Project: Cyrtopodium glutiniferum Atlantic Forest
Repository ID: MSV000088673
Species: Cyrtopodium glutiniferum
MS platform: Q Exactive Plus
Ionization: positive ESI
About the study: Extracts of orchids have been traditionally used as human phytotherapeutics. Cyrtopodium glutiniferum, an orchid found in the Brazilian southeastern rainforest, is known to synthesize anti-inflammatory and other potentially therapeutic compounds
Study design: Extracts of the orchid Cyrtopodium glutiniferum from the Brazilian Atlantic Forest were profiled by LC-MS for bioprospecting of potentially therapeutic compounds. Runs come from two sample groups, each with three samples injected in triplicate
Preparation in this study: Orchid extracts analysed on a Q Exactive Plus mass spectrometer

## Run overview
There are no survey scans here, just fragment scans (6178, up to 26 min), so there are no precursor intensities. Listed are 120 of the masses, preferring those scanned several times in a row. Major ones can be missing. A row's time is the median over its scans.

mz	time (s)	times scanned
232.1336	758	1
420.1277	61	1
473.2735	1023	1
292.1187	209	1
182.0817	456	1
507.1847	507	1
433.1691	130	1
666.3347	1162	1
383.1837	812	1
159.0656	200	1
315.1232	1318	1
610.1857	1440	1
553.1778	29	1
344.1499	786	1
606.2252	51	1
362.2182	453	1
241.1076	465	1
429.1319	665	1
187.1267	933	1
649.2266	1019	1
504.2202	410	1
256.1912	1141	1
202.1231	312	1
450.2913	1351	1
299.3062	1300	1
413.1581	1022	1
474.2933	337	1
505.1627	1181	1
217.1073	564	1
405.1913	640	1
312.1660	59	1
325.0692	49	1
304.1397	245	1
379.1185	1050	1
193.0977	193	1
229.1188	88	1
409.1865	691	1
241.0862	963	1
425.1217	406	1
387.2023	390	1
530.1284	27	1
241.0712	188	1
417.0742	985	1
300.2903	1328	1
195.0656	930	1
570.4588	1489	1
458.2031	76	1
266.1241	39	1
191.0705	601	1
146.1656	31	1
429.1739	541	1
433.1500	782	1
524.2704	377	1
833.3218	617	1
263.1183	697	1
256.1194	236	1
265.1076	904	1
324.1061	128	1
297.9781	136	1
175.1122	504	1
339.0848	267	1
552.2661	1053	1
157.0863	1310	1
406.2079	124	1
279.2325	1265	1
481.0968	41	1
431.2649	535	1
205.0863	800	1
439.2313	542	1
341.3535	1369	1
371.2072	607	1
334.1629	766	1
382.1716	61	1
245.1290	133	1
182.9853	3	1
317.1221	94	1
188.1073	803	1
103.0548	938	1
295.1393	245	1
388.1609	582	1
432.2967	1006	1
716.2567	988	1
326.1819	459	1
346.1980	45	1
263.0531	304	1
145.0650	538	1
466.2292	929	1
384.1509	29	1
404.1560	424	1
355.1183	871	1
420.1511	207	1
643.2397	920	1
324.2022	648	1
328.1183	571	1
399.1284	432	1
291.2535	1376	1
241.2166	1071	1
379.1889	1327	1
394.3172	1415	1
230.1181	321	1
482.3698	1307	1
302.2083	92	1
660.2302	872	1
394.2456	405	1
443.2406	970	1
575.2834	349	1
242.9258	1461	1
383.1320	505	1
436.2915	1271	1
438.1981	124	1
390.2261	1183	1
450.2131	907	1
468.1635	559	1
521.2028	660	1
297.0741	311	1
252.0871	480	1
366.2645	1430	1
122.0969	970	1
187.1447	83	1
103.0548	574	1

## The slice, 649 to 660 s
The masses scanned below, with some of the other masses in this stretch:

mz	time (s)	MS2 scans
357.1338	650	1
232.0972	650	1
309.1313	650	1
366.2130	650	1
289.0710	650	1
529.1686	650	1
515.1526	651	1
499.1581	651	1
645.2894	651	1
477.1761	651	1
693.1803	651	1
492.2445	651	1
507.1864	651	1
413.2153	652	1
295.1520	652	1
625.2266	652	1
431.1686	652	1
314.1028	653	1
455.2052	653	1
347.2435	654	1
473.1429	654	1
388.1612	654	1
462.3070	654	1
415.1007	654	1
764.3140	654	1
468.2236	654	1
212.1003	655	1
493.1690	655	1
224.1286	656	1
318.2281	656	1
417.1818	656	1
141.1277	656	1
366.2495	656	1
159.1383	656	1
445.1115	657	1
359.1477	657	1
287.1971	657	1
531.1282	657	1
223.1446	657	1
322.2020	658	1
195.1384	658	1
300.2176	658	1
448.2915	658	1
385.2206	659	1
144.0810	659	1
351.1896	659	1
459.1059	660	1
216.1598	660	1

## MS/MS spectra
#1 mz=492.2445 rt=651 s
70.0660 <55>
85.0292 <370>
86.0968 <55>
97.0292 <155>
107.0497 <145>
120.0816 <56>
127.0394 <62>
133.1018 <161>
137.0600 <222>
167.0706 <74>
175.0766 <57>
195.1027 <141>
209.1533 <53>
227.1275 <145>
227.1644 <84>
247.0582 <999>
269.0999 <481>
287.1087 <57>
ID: Best ion formula, uncertain: C22H38NO11+. This scan alone may not settle the call.

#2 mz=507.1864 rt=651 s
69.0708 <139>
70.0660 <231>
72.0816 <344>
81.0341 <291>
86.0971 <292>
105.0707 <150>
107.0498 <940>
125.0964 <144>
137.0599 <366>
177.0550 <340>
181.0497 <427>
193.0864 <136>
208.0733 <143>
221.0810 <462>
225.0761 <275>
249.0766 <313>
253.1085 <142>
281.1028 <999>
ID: Low-mass fragments fit 125.0964 C8H13O+, 107.0498 C7H7O+, 105.0707 C8H9+, 86.0971 C5H12N+, 81.0341 C5H5O+, 72.0816 C4H10N+, 70.0660 C4H8N+. Commonly read as 86.0971 (leucine or isoleucine immonium), 70.0660 (proline immonium), though other structures fit.

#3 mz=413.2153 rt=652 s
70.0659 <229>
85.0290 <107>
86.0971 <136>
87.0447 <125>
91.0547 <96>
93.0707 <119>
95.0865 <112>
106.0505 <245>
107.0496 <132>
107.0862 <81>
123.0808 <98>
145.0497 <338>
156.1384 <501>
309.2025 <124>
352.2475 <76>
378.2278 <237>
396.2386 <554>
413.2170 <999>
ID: Low-mass fragments fit 123.0808 C8H11O+, 107.0862 C8H11+, 107.0496 C7H7O+, 106.0505 C3H8NO3+, 95.0865 C7H11+, 93.0707 C7H9+, 91.0547 C7H7+, 87.0447 C4H7O2+, 86.0971 C5H12N+, 85.0290 C4H5O2+, 70.0659 C4H8N+. Commonly read as 91.0547 (benzyl or tropylium), 86.0971 (leucine or isoleucine immonium), 70.0659 (proline immonium), though other structures fit.

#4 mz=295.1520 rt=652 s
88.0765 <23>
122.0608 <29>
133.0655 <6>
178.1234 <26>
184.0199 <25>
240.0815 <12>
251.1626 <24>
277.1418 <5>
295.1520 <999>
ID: Best ion formula, uncertain: C14H24NaO5+. This ion alone may not settle the call.

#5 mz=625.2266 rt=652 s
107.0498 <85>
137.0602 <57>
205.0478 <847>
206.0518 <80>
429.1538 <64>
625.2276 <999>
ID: Likely formula C31H38O12 ([M+Na]+, ion C31H38NaO12+). (p = 0.94).
Peak formulas, by exact mass:
  625.2276 precursor
  429.1538 C21H26NaO8+
  205.0478 C9H10NaO4+
  137.0602 C8H9O2+
  107.0498 C7H7O+

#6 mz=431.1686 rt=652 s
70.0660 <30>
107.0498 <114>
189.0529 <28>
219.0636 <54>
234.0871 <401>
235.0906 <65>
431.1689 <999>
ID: Tentatively COc1cc(C(O)C(CO)Oc2c(OC)cc(CCCO)cc2OC)ccc1O or a related isomer (C21H28O8, [M+Na]+). (p = 0.52).
Peak formulas, by exact mass:
  431.1689 precursor
  234.0871 C11H15NaO4+•
  219.0636 C10H12NaO4+
  189.0529 C9H10NaO3+
  107.0498 C7H7O+
Ranked candidates for C21H28O8 [M+Na]+:
  40% COc1cc(C(O)C(CO)Oc2c(OC)cc(CCCO)cc2OC)ccc1O
  60% none of these

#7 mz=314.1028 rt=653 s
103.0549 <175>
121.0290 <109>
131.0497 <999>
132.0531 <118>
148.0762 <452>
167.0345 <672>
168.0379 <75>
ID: Likely formula C17H15NO5 ([M+H]+, ion C17H16NO5+). (p = 0.75).
Peak formulas, by exact mass:
  167.0345 C8H7O4+
  148.0762 C9H10NO+
  131.0497 C9H7O+
  121.0290 C7H5O2+
  103.0549 C8H7+

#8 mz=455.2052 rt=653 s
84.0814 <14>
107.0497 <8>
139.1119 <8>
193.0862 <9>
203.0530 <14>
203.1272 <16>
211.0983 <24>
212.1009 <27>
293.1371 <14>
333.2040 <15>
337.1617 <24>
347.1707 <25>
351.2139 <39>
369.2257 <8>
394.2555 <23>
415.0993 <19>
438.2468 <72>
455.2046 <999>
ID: Low-mass fragments fit 107.0497 C7H7O+, 84.0814 C5H10N+. Commonly read as 84.0814 (lysine or pipecolate immonium), though other structures fit.

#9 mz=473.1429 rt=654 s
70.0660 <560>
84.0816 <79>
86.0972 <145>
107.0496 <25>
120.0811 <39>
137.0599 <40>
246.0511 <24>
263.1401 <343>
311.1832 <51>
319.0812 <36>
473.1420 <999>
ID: Low-mass fragments fit 120.0811 C8H10N+, 86.0972 C5H12N+, 84.0816 C5H10N+. Commonly read as 86.0972 (leucine or isoleucine immonium), though other structures fit.

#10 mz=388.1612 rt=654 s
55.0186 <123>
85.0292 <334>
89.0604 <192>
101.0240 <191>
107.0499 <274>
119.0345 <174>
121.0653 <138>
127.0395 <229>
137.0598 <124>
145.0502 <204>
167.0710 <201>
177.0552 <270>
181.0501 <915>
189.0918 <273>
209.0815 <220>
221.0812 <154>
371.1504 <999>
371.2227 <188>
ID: Likely formula C17H22O9 ([M+NH4]+, ion C17H26NO9+). (p = 0.79).
Peak formulas, by exact mass:
  221.0812 C12H13O4+
  209.0815 C11H13O4+
  189.0918 C12H13O2+
  181.0501 C9H9O4+
  177.0552 C10H9O3+
  167.0710 C9H11O3+
  145.0502 C6H9O4+
  137.0598 C8H9O2+
  127.0395 C6H7O3+
  121.0653 C8H9O+
  119.0345 C4H7O4+
  107.0499 C7H7O+
  101.0240 C4H5O3+
  89.0604 C4H9O2+
  85.0292 C4H5O2+
  55.0186 C3H3O+

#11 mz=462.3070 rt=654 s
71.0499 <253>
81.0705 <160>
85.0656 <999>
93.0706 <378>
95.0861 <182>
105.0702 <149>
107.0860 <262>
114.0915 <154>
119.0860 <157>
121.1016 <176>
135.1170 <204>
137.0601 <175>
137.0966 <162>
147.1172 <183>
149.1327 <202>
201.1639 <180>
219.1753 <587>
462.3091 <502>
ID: Best ion formula, uncertain: C23H44NO8+. The call may need more than this one scan. (p = 0.67).
Peak formulas, by exact mass:
  462.3091 precursor
  219.1753 C15H23O+
  201.1639 C15H21+
  149.1327 C11H17+
  147.1172 C11H15+
  137.0966 C9H13O+
  137.0601 C8H9O2+
  135.1170 C10H15+
  121.1016 C9H13+
  119.0860 C9H11+
  107.0860 C8H11+
  105.0702 C8H9+
  95.0861 C7H11+
  93.0706 C7H9+
  85.0656 C5H9O+
  81.0705 C6H9+
  71.0499 C4H7O+

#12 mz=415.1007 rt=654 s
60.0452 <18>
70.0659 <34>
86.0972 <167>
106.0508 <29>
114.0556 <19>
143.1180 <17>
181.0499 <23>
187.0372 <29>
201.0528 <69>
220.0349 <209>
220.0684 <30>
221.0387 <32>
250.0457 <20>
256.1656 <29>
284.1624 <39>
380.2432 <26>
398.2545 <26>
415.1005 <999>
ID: Low-mass fragments fit 114.0556 C5H8NO2+, 106.0508 C3H8NO3+, 86.0972 C5H12N+, 70.0659 C4H8N+, 60.0452 C2H6NO+. Commonly read as 86.0972 (leucine or isoleucine immonium), 70.0659 (proline immonium), though other structures fit.

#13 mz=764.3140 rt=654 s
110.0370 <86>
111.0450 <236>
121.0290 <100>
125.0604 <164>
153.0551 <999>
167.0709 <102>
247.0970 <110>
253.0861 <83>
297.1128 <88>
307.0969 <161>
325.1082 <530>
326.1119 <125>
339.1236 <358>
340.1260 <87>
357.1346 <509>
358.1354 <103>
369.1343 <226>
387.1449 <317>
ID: Likely formula C37H46O16 ([M+NH4]+, ion C37H50NO16+). (p = 0.95).
Peak formulas, by exact mass:
  387.1449 C21H23O7+
  369.1343 C21H21O6+
  357.1346 C20H21O6+
  339.1236 C20H19O5+
  325.1082 C19H17O5+
  297.1128 C18H17O4+
  247.0970 C14H15O4+
  167.0709 C9H11O3+
  153.0551 C8H9O3+
  125.0604 C7H9O2+
  121.0290 C7H5O2+
  111.0450 C6H7O2+

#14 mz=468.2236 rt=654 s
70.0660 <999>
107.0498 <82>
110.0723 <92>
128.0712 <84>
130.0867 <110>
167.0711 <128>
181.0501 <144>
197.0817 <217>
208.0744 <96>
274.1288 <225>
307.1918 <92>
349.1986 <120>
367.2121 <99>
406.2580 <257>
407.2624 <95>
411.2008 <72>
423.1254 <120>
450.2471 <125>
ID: Low-mass fragments fit 130.0867 C6H12NO2+, 128.0712 C6H10NO2+, 110.0723 C5H8N3+, 107.0498 C7H7O+, 70.0660 C4H8N+. Commonly read as 70.0660 (proline immonium), though other structures fit.

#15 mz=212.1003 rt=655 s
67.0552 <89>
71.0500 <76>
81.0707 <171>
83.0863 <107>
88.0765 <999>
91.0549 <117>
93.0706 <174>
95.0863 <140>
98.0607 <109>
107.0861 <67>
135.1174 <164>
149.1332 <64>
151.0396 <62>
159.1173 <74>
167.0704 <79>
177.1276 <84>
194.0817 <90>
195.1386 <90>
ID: Low-mass fragments fit 135.1174 C10H15+, 98.0607 C5H8NO+, 88.0765 C4H10NO+, 71.0500 C4H7O+.

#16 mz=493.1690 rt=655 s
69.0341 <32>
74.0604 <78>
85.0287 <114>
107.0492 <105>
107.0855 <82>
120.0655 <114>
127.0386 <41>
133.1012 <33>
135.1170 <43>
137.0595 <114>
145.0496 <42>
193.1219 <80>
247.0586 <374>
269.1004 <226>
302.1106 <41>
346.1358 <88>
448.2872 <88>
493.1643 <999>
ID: Low-mass fragments fit 85.0287 C4H5O2+, 74.0604 C3H8NO+, 69.0341 C4H5O+.

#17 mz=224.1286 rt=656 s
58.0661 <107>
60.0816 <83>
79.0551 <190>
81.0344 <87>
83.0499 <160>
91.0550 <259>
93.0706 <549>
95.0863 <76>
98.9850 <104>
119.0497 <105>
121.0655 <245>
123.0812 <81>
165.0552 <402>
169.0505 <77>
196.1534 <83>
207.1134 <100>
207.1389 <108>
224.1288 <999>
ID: Composition C12H18NO3+; not identified further. (p = 0.98).
Peak formulas, by exact mass:
  224.1288 precursor
  165.0552 C9H9O3+ (loss of C3H9N)
  123.0812 C8H11O+
  121.0655 C8H9O+
  119.0497 C8H7O+
  95.0863 C7H11+
  93.0706 C7H9+
  91.0550 C7H7+
  83.0499 C5H7O+
  81.0344 C5H5O+
  79.0551 C6H7+
  60.0816 C3H10N+
  58.0661 C3H8N+

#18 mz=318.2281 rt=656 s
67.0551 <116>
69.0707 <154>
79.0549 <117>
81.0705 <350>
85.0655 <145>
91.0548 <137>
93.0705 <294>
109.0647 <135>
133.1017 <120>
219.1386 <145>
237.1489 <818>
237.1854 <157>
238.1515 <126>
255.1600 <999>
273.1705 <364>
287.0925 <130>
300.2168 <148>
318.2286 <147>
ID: Likely formula C16H28O5 ([M+NH4]+, ion C16H32NO5+). (p = 0.84).
Peak formulas, by exact mass:
  318.2286 precursor
  273.1705 C14H25O5+ (loss of C2H7N)
  255.1600 C14H23O4+
  237.1854 C15H25O2+
  237.1489 C14H21O3+
  219.1386 C14H19O2+
  133.1017 C10H13+
  109.0647 C7H9O+
  93.0705 C7H9+
  91.0548 C7H7+
  85.0655 C5H9O+
  81.0705 C6H9+
  79.0549 C6H7+
  69.0707 C5H9+
  67.0551 C5H7+

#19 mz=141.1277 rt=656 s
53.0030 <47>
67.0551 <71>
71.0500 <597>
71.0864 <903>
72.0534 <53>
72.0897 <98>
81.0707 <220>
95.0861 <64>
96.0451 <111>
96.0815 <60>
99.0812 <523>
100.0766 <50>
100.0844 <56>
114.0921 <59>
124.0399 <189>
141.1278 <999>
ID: Likely formula C9H16O ([M+H]+, ion C9H17O+). (p = 0.72).
Peak formulas, by exact mass:
  141.1278 precursor
  99.0812 C6H11O+ (loss of C3H6)
  95.0861 C7H11+ (loss of C2H6O)
  81.0707 C6H9+ (loss of C3H8O)
  71.0864 C5H11+ (loss of C4H6O)
  71.0500 C4H7O+ (loss of C5H10)
  67.0551 C5H7+ (loss of C4H10O)
Ranked candidates for C9H16O [M+H]+:
  12% 1-Nonen-4-one, C=CCC(=O)CCCCC
  88% none of these

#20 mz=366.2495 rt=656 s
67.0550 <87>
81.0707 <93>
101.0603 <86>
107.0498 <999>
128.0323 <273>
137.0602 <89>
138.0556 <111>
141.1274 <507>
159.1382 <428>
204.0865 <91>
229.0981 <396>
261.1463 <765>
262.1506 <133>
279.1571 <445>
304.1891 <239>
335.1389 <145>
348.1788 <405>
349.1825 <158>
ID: Low-mass fragments fit 138.0556 C7H8NO2+, 107.0498 C7H7O+, 101.0603 C5H9O2+, 81.0707 C6H9+, 67.0550 C5H7+.

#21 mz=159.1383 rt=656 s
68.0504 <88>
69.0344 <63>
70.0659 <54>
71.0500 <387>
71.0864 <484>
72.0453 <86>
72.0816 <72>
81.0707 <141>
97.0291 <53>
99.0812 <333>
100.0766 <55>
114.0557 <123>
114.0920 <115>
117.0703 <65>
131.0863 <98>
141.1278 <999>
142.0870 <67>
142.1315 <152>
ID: Likely formula C9H18O2 ([M+H]+, ion C9H19O2+). (p = 0.98).
Peak formulas, by exact mass:
  141.1278 C9H17O+ (loss of H2O)
  99.0812 C6H11O+ (loss of C3H8O)
  81.0707 C6H9+
  71.0864 C5H11+ (loss of C4H8O2)
  71.0500 C4H7O+ (loss of C5H12O)
  69.0344 C4H5O+
Ranked candidates for C9H18O2 [M+H]+:
  19% 1-hydroxynonan-4-one, CCCCCC(=O)CCCO
  81% none of these

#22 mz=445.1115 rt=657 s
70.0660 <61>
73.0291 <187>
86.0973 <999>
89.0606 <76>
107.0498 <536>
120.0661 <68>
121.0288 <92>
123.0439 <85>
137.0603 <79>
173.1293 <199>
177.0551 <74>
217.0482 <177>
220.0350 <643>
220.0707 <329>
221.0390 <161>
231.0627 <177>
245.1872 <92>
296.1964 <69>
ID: Low-mass fragments fit 173.1293 C8H17N2O2+, 120.0661 C4H10NO3+, 107.0498 C7H7O+, 89.0606 C4H9O2+, 86.0973 C5H12N+, 73.0291 C3H5O2+. Commonly read as 86.0973 (leucine or isoleucine immonium), though other structures fit. Tentative formulas, best first: C18H25N2O7S2+, score 0.14.

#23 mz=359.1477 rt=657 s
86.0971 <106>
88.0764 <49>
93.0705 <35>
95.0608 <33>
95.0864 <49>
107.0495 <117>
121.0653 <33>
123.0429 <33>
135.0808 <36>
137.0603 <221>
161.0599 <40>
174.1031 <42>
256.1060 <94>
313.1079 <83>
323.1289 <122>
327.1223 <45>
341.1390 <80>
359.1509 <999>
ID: Losses from the precursor: H2O to 341.1390, CH4O to 327.1223, C2H6O to 313.1079. Low-mass fragments fit 174.1031 C10H12N3+, 135.0808 C9H11O+, 121.0653 C8H9O+, 107.0495 C7H7O+, 95.0864 C7H11+, 95.0608 C5H7N2+, 93.0705 C7H9+, 88.0764 C4H10NO+, 86.0971 C5H12N+. Commonly read as 86.0971 (leucine or isoleucine immonium), though other structures fit.

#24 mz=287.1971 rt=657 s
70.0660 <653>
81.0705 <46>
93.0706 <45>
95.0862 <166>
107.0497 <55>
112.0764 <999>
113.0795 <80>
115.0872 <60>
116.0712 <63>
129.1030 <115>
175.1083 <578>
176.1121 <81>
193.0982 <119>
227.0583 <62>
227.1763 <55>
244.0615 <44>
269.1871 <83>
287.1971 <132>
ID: Likely formula C14H26N2O4 ([M+H]+, ion C14H27N2O4+). (p = 0.83). Likely class: Carboxylic acids and derivatives.
Peak formulas, by exact mass:
  287.1971 precursor
  269.1871 C14H25N2O3+ (loss of H2O)
  227.1763 C12H23N2O2+ (loss of C2H4O2)
  175.1083 C7H15N2O3+
  129.1030 C6H13N2O+
  116.0712 C5H10NO2+
  115.0872 C5H11N2O+
  112.0764 C6H10NO+
  107.0497 C7H7O+
  95.0862 C7H11+
  93.0706 C7H9+
  81.0705 C6H9+
  70.0660 C4H8N+
Ranked candidates for C14H26N2O4 [M+H]+:
  5% CCCCCCC(=O)NCCCC(NC(C)=O)C(=O)O (in silico)
  5% CCCCCCC(=O)NC(CCCNC(C)=O)C(=O)O (in silico)
  90% none of these

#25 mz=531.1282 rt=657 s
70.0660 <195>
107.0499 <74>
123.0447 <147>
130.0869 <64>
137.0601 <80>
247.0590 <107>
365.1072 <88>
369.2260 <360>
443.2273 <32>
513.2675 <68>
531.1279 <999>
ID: Low-mass fragments fit 130.0869 C6H12NO2+, 123.0447 C7H7O2+, 107.0499 C7H7O+.

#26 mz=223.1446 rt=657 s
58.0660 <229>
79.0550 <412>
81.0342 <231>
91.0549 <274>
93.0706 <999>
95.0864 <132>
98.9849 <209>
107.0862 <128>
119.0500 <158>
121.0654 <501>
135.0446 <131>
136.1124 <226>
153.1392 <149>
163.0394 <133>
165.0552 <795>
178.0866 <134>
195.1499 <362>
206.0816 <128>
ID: Best ion formula, uncertain: C12H19N2O2+. The call may need more than this one scan. (p = 0.74).
Peak formulas, by exact mass:
  195.1499 C11H19N2O+ (loss of CO)
  178.0866 C10H12NO2+ (loss of C2H7N)
  153.1392 C9H17N2+ (loss of C3H2O2)
  136.1124 C9H14N+ (loss of C3H5NO2)
  135.0446 C8H7O2+ (loss of C4H12N2)
  121.0654 C8H9O+
  119.0500 C8H7O+
  107.0862 C8H11+
  95.0864 C7H11+
  93.0706 C7H9+
  91.0549 C7H7+
  81.0342 C5H5O+
  79.0550 C6H7+
  58.0660 C3H8N+

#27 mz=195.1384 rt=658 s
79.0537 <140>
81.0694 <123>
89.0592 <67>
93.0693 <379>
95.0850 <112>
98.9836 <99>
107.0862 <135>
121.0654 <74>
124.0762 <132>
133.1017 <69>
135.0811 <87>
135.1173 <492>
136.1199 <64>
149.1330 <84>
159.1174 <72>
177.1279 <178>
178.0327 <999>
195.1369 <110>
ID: Composition C12H19O2+; not identified further.

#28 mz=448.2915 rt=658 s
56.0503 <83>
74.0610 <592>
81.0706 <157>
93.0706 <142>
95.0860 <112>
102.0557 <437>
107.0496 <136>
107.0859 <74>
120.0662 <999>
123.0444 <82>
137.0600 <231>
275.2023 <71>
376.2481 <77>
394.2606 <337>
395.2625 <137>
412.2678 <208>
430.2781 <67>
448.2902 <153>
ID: Likely formula C22H41NO8 ([M+H]+, ion C22H42NO8+). (p = 0.80).
Peak formulas, by exact mass:
  448.2902 precursor
  394.2606 C22H36NO5+ (loss of 3 H2O)
  137.0600 C8H9O2+
  123.0444 C7H7O2+
  120.0662 C4H10NO3+
  107.0859 C8H11+
  107.0496 C7H7O+
  102.0557 C4H8NO2+
  95.0860 C7H11+
  93.0706 C7H9+
  81.0706 C6H9+
  74.0610 C3H8NO+
  56.0503 C3H6N+

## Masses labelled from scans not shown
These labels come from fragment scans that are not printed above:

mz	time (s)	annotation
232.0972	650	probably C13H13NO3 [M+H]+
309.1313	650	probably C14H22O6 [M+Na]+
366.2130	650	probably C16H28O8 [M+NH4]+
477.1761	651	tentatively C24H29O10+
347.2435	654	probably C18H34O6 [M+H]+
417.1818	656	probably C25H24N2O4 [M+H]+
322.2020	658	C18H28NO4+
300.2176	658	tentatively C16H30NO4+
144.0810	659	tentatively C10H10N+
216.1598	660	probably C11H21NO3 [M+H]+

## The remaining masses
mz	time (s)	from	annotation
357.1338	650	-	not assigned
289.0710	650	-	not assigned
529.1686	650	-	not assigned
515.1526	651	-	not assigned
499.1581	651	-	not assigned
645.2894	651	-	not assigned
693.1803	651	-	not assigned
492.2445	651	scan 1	tentatively C22H38NO11+
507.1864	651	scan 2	not assigned
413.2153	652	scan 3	not assigned
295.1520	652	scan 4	tentatively C14H24NaO5+
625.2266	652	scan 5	probably C31H38O12 [M+Na]+
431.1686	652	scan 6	tentatively COc1cc(C(O)C(CO)Oc2c(OC)cc(CCCO)cc2OC)ccc1O or an isomer, C21H28O8 [M+Na]+
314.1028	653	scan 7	probably C17H15NO5 [M+H]+
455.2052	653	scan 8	not assigned
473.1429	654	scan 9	not assigned
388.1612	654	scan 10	probably C17H22O9 [M+NH4]+
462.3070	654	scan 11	tentatively C23H44NO8+
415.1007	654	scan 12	not assigned
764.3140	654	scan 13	probably C37H46O16 [M+NH4]+
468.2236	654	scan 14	not assigned
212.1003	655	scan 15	not assigned
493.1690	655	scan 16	not assigned
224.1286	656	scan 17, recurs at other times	C12H18NO3+ (perhaps background, or a peak's tail)
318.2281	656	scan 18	probably C16H28O5 [M+NH4]+
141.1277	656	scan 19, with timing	probably [M+H-H2O]+ of the molecule that gives 159.1383 (C9H18O2)
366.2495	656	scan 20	not assigned
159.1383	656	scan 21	probably C9H18O2 [M+H]+
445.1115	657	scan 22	not assigned
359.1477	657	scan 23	not assigned
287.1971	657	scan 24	probably C14H26N2O4 [M+H]+
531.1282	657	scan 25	not assigned
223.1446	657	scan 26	tentatively C12H19N2O2+
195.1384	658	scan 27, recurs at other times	probably C12H19O2+ (perhaps background, or a peak's tail)
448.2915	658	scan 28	probably C22H41NO8 [M+H]+
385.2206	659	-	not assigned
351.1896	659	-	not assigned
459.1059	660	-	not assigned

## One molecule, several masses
- At 656 s, 2 masses probably come from one molecule, C9H18O2: 159.1383 [M+H]+ and 141.1277 [M+H-H2O]+.